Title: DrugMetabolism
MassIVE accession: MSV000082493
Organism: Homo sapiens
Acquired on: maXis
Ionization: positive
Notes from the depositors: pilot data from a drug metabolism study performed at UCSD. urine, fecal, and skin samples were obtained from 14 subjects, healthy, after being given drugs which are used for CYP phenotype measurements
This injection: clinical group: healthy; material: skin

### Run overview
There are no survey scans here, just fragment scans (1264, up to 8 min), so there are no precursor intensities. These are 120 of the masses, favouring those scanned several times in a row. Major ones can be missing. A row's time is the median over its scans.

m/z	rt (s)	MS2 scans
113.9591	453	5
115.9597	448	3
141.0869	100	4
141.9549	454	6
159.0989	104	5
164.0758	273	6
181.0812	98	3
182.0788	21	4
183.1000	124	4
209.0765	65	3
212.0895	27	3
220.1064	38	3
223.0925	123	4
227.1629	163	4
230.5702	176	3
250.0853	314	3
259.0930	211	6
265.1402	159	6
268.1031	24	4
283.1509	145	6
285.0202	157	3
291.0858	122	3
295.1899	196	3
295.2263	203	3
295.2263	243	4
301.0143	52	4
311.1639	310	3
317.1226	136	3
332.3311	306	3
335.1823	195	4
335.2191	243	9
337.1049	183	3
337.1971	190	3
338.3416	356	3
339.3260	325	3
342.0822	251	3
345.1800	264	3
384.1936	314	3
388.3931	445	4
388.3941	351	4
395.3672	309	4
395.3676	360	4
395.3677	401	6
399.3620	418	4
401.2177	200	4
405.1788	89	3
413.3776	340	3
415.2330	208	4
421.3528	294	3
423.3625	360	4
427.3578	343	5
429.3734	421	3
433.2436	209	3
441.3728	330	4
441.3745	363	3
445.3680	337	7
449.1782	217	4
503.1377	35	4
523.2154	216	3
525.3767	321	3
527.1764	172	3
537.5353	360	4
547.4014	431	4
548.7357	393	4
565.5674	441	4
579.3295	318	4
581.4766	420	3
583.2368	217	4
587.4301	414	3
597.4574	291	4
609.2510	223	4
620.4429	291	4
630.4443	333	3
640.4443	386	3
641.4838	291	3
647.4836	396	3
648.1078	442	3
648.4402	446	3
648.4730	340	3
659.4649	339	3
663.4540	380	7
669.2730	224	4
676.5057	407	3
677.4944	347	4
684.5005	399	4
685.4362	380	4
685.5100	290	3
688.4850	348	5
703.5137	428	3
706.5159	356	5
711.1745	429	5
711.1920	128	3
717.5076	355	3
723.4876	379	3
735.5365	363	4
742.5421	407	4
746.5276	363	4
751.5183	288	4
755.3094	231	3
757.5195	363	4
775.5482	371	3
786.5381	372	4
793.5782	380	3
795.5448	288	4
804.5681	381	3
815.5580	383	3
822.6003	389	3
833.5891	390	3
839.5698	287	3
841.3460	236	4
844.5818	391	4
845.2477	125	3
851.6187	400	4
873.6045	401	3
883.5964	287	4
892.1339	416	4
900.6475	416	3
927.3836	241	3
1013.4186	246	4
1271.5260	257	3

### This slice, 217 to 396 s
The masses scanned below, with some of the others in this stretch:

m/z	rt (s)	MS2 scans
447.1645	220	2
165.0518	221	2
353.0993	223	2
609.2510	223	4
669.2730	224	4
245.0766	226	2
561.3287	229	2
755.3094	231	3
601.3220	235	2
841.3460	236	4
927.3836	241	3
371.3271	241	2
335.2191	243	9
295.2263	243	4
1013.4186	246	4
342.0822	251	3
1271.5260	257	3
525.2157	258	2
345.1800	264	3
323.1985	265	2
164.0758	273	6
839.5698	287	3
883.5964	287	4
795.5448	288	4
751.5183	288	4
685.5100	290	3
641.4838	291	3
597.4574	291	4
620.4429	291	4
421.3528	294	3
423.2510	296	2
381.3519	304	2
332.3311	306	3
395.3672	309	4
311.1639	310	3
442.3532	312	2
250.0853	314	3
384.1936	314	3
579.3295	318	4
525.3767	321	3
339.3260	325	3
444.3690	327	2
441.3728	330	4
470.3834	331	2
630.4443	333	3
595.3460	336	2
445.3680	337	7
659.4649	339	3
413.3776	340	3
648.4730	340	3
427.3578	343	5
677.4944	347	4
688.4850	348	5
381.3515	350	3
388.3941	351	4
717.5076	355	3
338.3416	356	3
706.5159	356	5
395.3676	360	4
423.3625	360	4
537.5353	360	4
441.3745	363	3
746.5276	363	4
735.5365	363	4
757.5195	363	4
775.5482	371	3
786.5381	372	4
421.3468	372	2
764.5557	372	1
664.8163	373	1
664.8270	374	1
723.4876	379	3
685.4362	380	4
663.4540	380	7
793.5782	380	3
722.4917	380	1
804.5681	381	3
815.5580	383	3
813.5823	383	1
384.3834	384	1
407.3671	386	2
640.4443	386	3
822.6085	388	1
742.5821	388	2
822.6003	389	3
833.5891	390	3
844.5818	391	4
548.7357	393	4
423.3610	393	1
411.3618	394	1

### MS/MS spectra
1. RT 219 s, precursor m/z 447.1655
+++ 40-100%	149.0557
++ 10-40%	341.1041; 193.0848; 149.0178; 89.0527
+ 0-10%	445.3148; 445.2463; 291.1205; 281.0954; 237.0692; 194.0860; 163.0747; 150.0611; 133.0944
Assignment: C23H27O9+; most likely C23H26O9 as [M+H]+. No structure assigned. Some main peaks are unassigned, so the spectrum may be mixed.

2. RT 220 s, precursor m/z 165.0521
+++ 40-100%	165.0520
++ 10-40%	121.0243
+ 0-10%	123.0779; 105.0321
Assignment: C7H10NaO3+; most likely C7H10O3 as [M+Na]+. No structure assigned. A better scan would help confirm this.
Structure candidates for C7H10O3 [M+Na]+, most likely first: 5-Ethyl-3-hydroxy-4-methyl-2(5H)-furanone, (+)-, CCC1OC(=O)C(O)=C1C, p=0.21 | other, p=0.79
Peaks: 165.0520 precursor | 121.0243 C5H6NaO2+ (loss of C2H4O)

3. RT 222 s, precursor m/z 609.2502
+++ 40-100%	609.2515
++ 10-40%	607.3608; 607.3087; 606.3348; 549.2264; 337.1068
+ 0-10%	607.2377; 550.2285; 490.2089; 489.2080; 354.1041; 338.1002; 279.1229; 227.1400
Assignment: Ion formula probably C28H42NaO13+.
Peaks: 609.2515 precursor | 549.2264 C26H38NaO11+ (loss of C2H4O2) | 337.1068 C11H22NaO10+ | 279.1229 C15H19O5+

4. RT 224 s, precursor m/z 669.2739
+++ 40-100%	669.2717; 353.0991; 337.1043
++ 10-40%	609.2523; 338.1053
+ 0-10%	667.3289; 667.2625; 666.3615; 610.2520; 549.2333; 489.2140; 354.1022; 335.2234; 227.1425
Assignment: Ion formula probably C30H46NaO15+.
Peaks: 669.2717 precursor | 489.2140 C19H37O14+ | 335.2234 C20H31O4+ | 227.1425 C16H19O+

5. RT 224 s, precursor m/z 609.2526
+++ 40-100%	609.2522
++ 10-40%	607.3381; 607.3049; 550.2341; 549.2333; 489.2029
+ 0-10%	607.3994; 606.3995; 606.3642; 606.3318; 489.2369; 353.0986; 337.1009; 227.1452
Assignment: Ion formula probably C28H42NaO13+. A better scan would help confirm this.

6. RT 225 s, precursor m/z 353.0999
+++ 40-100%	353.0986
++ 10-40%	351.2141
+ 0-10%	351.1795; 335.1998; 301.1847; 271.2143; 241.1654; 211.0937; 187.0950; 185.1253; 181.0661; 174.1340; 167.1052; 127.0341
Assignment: Ion formula probably C18H18NaO6+. Another ion of the same compound would help confirm this.

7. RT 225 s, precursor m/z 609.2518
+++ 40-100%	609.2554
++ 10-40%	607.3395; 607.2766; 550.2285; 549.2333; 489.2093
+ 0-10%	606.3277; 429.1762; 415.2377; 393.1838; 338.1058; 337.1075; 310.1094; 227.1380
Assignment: Ion formula probably C28H42NaO13+. A better scan would help confirm this.
Peaks: 609.2554 precursor | 429.1762 C20H29O10+ | 393.1838 C19H30NaO7+ | 337.1075 C11H22NaO10+ | 227.1380 C14H20NaO+

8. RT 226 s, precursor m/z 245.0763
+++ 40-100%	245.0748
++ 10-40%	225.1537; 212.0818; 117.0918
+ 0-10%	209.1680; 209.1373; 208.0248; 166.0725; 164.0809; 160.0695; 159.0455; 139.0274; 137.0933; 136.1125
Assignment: No formula scored well. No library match.

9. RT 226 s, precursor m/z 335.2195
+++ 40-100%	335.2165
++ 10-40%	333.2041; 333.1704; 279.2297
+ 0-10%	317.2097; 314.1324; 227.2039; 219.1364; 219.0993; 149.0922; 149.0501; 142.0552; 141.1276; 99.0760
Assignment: Ion formula probably C20H31O4+. A better scan would help confirm this.

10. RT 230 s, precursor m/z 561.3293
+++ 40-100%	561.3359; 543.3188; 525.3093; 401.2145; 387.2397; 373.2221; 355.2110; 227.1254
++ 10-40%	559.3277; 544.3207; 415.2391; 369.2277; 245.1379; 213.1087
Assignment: Mass differences fit H2O to 543.3188, 2 H2O to 525.3093. Ranked ion formulas (unconfirmed): C29H45N4O7+, score 0.15. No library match.

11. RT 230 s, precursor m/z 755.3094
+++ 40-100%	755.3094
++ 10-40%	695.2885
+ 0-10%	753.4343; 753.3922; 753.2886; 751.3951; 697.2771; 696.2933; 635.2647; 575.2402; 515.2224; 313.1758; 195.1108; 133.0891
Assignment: Ion formula probably C34H52NaO17+.
Peaks: 755.3094 precursor | 575.2402 C28H40NaO11+ | 515.2224 C26H36NaO9+

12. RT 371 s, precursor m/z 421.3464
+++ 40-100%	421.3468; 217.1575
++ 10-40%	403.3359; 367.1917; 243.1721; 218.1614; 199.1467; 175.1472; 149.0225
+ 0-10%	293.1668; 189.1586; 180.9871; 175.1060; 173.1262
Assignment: Ion formula probably C30H45O+.
Peaks: 421.3468 precursor | 403.3359 C30H43+ (loss of H2O) | 243.1721 C17H23O+ | 217.1575 C15H21O+ | 199.1467 C15H19+ | 175.1472 C13H19+

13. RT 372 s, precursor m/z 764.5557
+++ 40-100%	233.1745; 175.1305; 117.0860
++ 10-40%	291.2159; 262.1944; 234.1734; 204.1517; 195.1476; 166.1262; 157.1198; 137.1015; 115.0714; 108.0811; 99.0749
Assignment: A weak lead: HexCer 36:2;O3, C42H79NO9, [M+Na]+. Another ion of the same compound would help confirm this.
Peaks: 291.2159 C15H31O5+ | 233.1745 C12H25O4+ | 175.1305 C9H19O3+ | 108.0811 C7H10N+

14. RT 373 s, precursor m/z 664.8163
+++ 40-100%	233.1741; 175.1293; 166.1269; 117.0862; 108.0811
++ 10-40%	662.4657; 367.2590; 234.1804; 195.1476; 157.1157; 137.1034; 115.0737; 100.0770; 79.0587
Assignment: Low-mass fragments fit 108.0811 C7H10N+, 100.0770 C5H10NO+. No formula scored well. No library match.

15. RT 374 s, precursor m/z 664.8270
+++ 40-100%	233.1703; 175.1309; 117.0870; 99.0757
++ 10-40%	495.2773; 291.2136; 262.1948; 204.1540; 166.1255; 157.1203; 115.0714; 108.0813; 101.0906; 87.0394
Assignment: Low-mass fragments fit 108.0813 C7H10N+. No formula scored well. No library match.

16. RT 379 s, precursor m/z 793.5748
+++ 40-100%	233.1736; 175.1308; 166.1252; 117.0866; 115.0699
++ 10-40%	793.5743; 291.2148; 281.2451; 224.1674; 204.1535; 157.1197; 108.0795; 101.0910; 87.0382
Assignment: Ion formula probably C44H83NaO8P+. Another ion of the same compound would help confirm this.

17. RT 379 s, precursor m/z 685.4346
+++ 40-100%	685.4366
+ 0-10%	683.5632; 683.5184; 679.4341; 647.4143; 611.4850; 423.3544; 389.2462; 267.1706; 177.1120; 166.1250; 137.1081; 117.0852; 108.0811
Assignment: Ion formula C42H63NaO4P+; adduct and structure open. Another ion of the same compound would help confirm this.

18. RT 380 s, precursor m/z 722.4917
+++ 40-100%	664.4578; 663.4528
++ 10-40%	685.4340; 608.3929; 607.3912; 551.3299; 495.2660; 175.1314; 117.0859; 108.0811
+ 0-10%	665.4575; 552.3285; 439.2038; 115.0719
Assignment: Low-mass fragments fit 108.0811 C7H10N+. No formula scored well. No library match.

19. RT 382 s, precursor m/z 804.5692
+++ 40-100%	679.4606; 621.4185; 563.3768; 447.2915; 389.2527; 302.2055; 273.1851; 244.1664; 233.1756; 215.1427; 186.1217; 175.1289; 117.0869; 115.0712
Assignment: Ion formula probably C45H79N3O7P+. Another ion of the same compound would help confirm this.
Peaks: 679.4606 C39H68O7P+ | 621.4185 C36H62O6P+ | 563.3768 C28H56N2O7P+ | 302.2055 C14H28N3O4+ | 273.1851 C18H25O2+ | 215.1427 C15H19O+ | 186.1217 C8H16N3O2+

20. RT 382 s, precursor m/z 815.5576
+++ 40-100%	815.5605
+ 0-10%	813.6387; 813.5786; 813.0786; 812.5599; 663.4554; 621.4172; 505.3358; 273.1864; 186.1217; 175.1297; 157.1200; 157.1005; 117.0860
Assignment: Ion formula probably C46H81NaO8P+. Another ion of the same compound would help confirm this.

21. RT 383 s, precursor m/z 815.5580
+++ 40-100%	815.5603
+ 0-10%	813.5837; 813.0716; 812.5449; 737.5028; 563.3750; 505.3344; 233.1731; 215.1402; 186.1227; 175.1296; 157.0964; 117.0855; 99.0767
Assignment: Ion formula probably C46H81NaO8P+. Another ion of the same compound would help confirm this.

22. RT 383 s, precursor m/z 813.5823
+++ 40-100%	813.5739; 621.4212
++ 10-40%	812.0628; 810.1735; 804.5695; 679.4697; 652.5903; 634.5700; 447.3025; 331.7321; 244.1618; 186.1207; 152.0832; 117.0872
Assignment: Ion formula probably C47H83NaO7P+. Another ion of the same compound would help confirm this.

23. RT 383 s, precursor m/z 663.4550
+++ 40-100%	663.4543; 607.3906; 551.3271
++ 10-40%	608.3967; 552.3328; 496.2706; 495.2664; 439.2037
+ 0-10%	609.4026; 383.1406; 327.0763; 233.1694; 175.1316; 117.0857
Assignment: Putatively Tris(2,4-di-tert-butylphenyl)phosphate (C42H63O4P, [M+H]+): CC(C)(C)c1ccc(OP(=O)(Oc2ccc(C(C)(C)C)cc2C(C)(C)C)Oc2ccc(C(C)(C)C)cc2C(C)(C)C)c(C(C)(C)C)c1 Stereochemistry is not determined.
Peaks: 607.3906 C38H56O4P+ (loss of C4H8) | 551.3271 C34H48O4P+ | 495.2664 C30H40O4P+ | 439.2037 C26H32O4P+ | 383.1406 C22H24O4P+

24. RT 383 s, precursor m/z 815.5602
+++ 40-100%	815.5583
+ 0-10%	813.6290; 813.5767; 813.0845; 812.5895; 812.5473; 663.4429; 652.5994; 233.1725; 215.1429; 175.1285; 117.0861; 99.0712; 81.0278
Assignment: Ion formula probably C46H81NaO8P+. Another ion of the same compound would help confirm this.

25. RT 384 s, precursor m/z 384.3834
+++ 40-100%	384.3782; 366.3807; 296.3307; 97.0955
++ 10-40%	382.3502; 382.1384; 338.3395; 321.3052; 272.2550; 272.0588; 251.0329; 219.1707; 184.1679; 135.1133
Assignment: Ion formula probably C24H50NO2+.

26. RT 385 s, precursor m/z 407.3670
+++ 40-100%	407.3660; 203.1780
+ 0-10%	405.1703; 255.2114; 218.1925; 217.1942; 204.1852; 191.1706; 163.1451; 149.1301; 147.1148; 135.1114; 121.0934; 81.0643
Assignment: Ion formula C30H47+; adduct and structure open. A better scan would help confirm this.
Peaks: 407.3660 precursor | 255.2114 C19H27+ | 217.1942 C16H25+ | 203.1780 C15H23+ | 147.1148 C11H15+

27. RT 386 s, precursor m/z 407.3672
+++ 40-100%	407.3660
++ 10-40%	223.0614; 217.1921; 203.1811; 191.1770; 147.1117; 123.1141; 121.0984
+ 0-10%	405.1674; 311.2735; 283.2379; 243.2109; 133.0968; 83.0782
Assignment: Ion formula C30H47+; adduct and structure open. A better scan would help confirm this.

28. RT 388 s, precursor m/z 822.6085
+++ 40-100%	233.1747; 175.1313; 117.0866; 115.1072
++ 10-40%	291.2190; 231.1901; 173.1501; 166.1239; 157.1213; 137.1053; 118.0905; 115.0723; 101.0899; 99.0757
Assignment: No formula scored well. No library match.

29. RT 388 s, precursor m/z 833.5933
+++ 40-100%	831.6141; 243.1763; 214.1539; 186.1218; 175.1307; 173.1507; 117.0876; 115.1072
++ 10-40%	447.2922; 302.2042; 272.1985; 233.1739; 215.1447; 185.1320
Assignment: Ion formula probably C48H83NO8P+. What was isolated is the M+1 isotope of that ion.

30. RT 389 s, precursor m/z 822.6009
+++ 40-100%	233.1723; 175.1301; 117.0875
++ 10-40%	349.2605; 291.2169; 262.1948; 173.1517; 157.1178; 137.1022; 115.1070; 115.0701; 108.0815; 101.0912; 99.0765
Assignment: Low-mass fragments fit 108.0815 C7H10N+. No formula scored well. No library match.

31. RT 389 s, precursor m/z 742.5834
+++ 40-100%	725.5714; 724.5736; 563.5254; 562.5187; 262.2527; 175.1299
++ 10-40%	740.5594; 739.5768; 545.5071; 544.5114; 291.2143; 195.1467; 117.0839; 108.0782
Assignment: Probably HexCer 36:2;O3, C42H79NO9, as [M+H]+.
Peaks: 724.5736 C42H78NO8+ (loss of H2O) | 562.5187 C36H68NO3+ | 544.5114 C36H66NO2+ | 291.2143 C15H31O5+ | 262.2527 C18H32N+

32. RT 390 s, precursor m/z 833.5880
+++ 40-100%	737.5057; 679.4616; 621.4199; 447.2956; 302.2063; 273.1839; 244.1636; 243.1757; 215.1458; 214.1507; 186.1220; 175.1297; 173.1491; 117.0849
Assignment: Ion formula probably C48H83NO8P+. What was isolated is the M+1 isotope of that ion.

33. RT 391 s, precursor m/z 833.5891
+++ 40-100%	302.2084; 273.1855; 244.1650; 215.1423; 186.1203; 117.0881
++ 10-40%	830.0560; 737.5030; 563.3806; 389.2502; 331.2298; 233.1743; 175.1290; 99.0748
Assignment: A weak lead: PC 40:7, C48H82NO8P, [M+H]+. What was isolated is the M+1 isotope of that ion.

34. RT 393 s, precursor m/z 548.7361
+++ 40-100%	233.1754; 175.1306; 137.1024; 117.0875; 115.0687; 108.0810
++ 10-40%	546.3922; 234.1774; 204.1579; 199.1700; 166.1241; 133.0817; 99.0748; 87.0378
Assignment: Low-mass fragments fit 108.0810 C7H10N+. No formula scored well. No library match.

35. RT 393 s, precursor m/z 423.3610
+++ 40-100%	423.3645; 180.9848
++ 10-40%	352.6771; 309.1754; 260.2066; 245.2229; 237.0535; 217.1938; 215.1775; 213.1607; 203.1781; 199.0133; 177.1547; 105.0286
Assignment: Ion formula probably C30H47O+. This spectrum alone may not be enough to confirm it. Some main peaks are unassigned, so the spectrum may be mixed.

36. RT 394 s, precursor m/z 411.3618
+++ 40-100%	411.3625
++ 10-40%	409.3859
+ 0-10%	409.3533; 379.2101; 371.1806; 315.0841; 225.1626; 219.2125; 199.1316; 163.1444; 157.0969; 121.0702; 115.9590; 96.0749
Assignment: Ion formula probably C29H47O+. A better scan would help confirm this.

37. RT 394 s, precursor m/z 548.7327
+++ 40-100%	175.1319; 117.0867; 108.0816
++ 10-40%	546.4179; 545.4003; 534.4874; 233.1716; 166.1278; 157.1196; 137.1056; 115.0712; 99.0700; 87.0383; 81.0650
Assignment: Low-mass fragments fit 108.0816 C7H10N+. No formula scored well. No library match.

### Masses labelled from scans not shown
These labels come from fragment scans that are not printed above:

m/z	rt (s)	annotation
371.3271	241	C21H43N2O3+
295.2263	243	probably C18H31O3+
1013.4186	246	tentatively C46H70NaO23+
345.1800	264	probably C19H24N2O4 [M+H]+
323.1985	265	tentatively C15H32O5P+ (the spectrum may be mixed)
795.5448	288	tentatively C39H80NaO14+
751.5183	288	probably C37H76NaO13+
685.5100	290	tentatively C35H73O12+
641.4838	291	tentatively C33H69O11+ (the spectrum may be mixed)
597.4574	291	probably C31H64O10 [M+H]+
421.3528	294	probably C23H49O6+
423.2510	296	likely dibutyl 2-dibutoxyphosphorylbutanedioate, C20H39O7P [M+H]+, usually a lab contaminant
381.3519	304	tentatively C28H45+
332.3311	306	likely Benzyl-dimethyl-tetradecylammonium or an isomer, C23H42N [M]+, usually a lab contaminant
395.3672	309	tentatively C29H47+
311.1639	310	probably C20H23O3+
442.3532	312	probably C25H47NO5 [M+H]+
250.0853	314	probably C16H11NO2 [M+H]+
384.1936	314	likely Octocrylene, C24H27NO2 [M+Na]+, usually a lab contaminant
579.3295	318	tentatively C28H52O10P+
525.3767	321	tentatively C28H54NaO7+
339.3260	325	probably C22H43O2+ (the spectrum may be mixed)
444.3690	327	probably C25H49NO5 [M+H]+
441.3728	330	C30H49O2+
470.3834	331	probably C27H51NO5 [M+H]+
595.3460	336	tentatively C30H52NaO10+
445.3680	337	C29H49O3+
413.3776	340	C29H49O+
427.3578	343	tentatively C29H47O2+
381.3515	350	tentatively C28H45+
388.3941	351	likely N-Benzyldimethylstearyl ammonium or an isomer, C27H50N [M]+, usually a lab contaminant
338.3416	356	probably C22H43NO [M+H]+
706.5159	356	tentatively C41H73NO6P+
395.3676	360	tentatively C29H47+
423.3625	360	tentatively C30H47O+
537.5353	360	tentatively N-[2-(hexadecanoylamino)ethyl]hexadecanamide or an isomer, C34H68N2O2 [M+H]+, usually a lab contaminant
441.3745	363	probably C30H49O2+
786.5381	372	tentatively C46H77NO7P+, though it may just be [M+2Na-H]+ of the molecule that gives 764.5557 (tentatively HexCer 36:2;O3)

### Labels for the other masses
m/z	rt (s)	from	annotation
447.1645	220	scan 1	probably C23H26O9 [M+H]+ (the spectrum may be mixed)
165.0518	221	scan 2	probably C7H10O3 [M+Na]+
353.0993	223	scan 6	tentatively C18H18NaO6+
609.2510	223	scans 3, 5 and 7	tentatively C28H42NaO13+
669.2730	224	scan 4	tentatively C30H46NaO15+
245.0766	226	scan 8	no label
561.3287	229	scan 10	no label
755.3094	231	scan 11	tentatively C34H52NaO17+
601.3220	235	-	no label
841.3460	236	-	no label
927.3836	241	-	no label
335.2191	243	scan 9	tentatively C20H31O4+
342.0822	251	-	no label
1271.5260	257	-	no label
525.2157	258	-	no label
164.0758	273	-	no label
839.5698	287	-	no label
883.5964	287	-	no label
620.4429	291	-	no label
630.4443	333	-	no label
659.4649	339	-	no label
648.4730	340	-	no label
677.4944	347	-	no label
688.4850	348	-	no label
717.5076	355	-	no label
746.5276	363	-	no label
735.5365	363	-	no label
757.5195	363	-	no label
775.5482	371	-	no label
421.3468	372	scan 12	tentatively C30H45O+
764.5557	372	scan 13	tentatively HexCer 36:2;O3, C42H79NO9 [M+Na]+
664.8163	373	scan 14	no label
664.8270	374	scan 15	no label
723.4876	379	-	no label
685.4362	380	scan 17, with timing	probably [M+Na]+ of the molecule that gives 663.4540 (putatively Tris(2,4-di-tert-butylphenyl)phosphate), usually a lab contaminant
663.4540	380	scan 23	putatively Tris(2,4-di-tert-butylphenyl)phosphate, C42H63O4P [M+H]+, usually a lab contaminant
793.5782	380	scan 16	tentatively C44H83NaO8P+
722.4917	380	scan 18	no label
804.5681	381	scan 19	tentatively C45H79N3O7P+
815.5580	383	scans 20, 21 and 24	tentatively C46H81NaO8P+
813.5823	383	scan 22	tentatively C47H83NaO7P+
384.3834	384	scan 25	tentatively C24H50NO2+
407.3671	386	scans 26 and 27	probably C30H47+
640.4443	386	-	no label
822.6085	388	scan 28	no label
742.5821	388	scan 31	likely HexCer 36:2;O3, C42H79NO9 [M+H]+
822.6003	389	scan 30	no label
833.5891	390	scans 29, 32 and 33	perhaps an isotope peak of C48H83NO8P+
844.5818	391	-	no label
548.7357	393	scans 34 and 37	no label
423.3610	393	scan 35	tentatively C30H47O+ (the spectrum may be mixed)
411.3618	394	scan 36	tentatively C29H47O+

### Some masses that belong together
- At 380 s, 2 masses probably come from one molecule, putatively Tris(2,4-di-tert-butylphenyl)phosphate (C42H63O4P), usually a lab contaminant: 663.4540 [M+H]+ and 685.4362 [M+Na]+.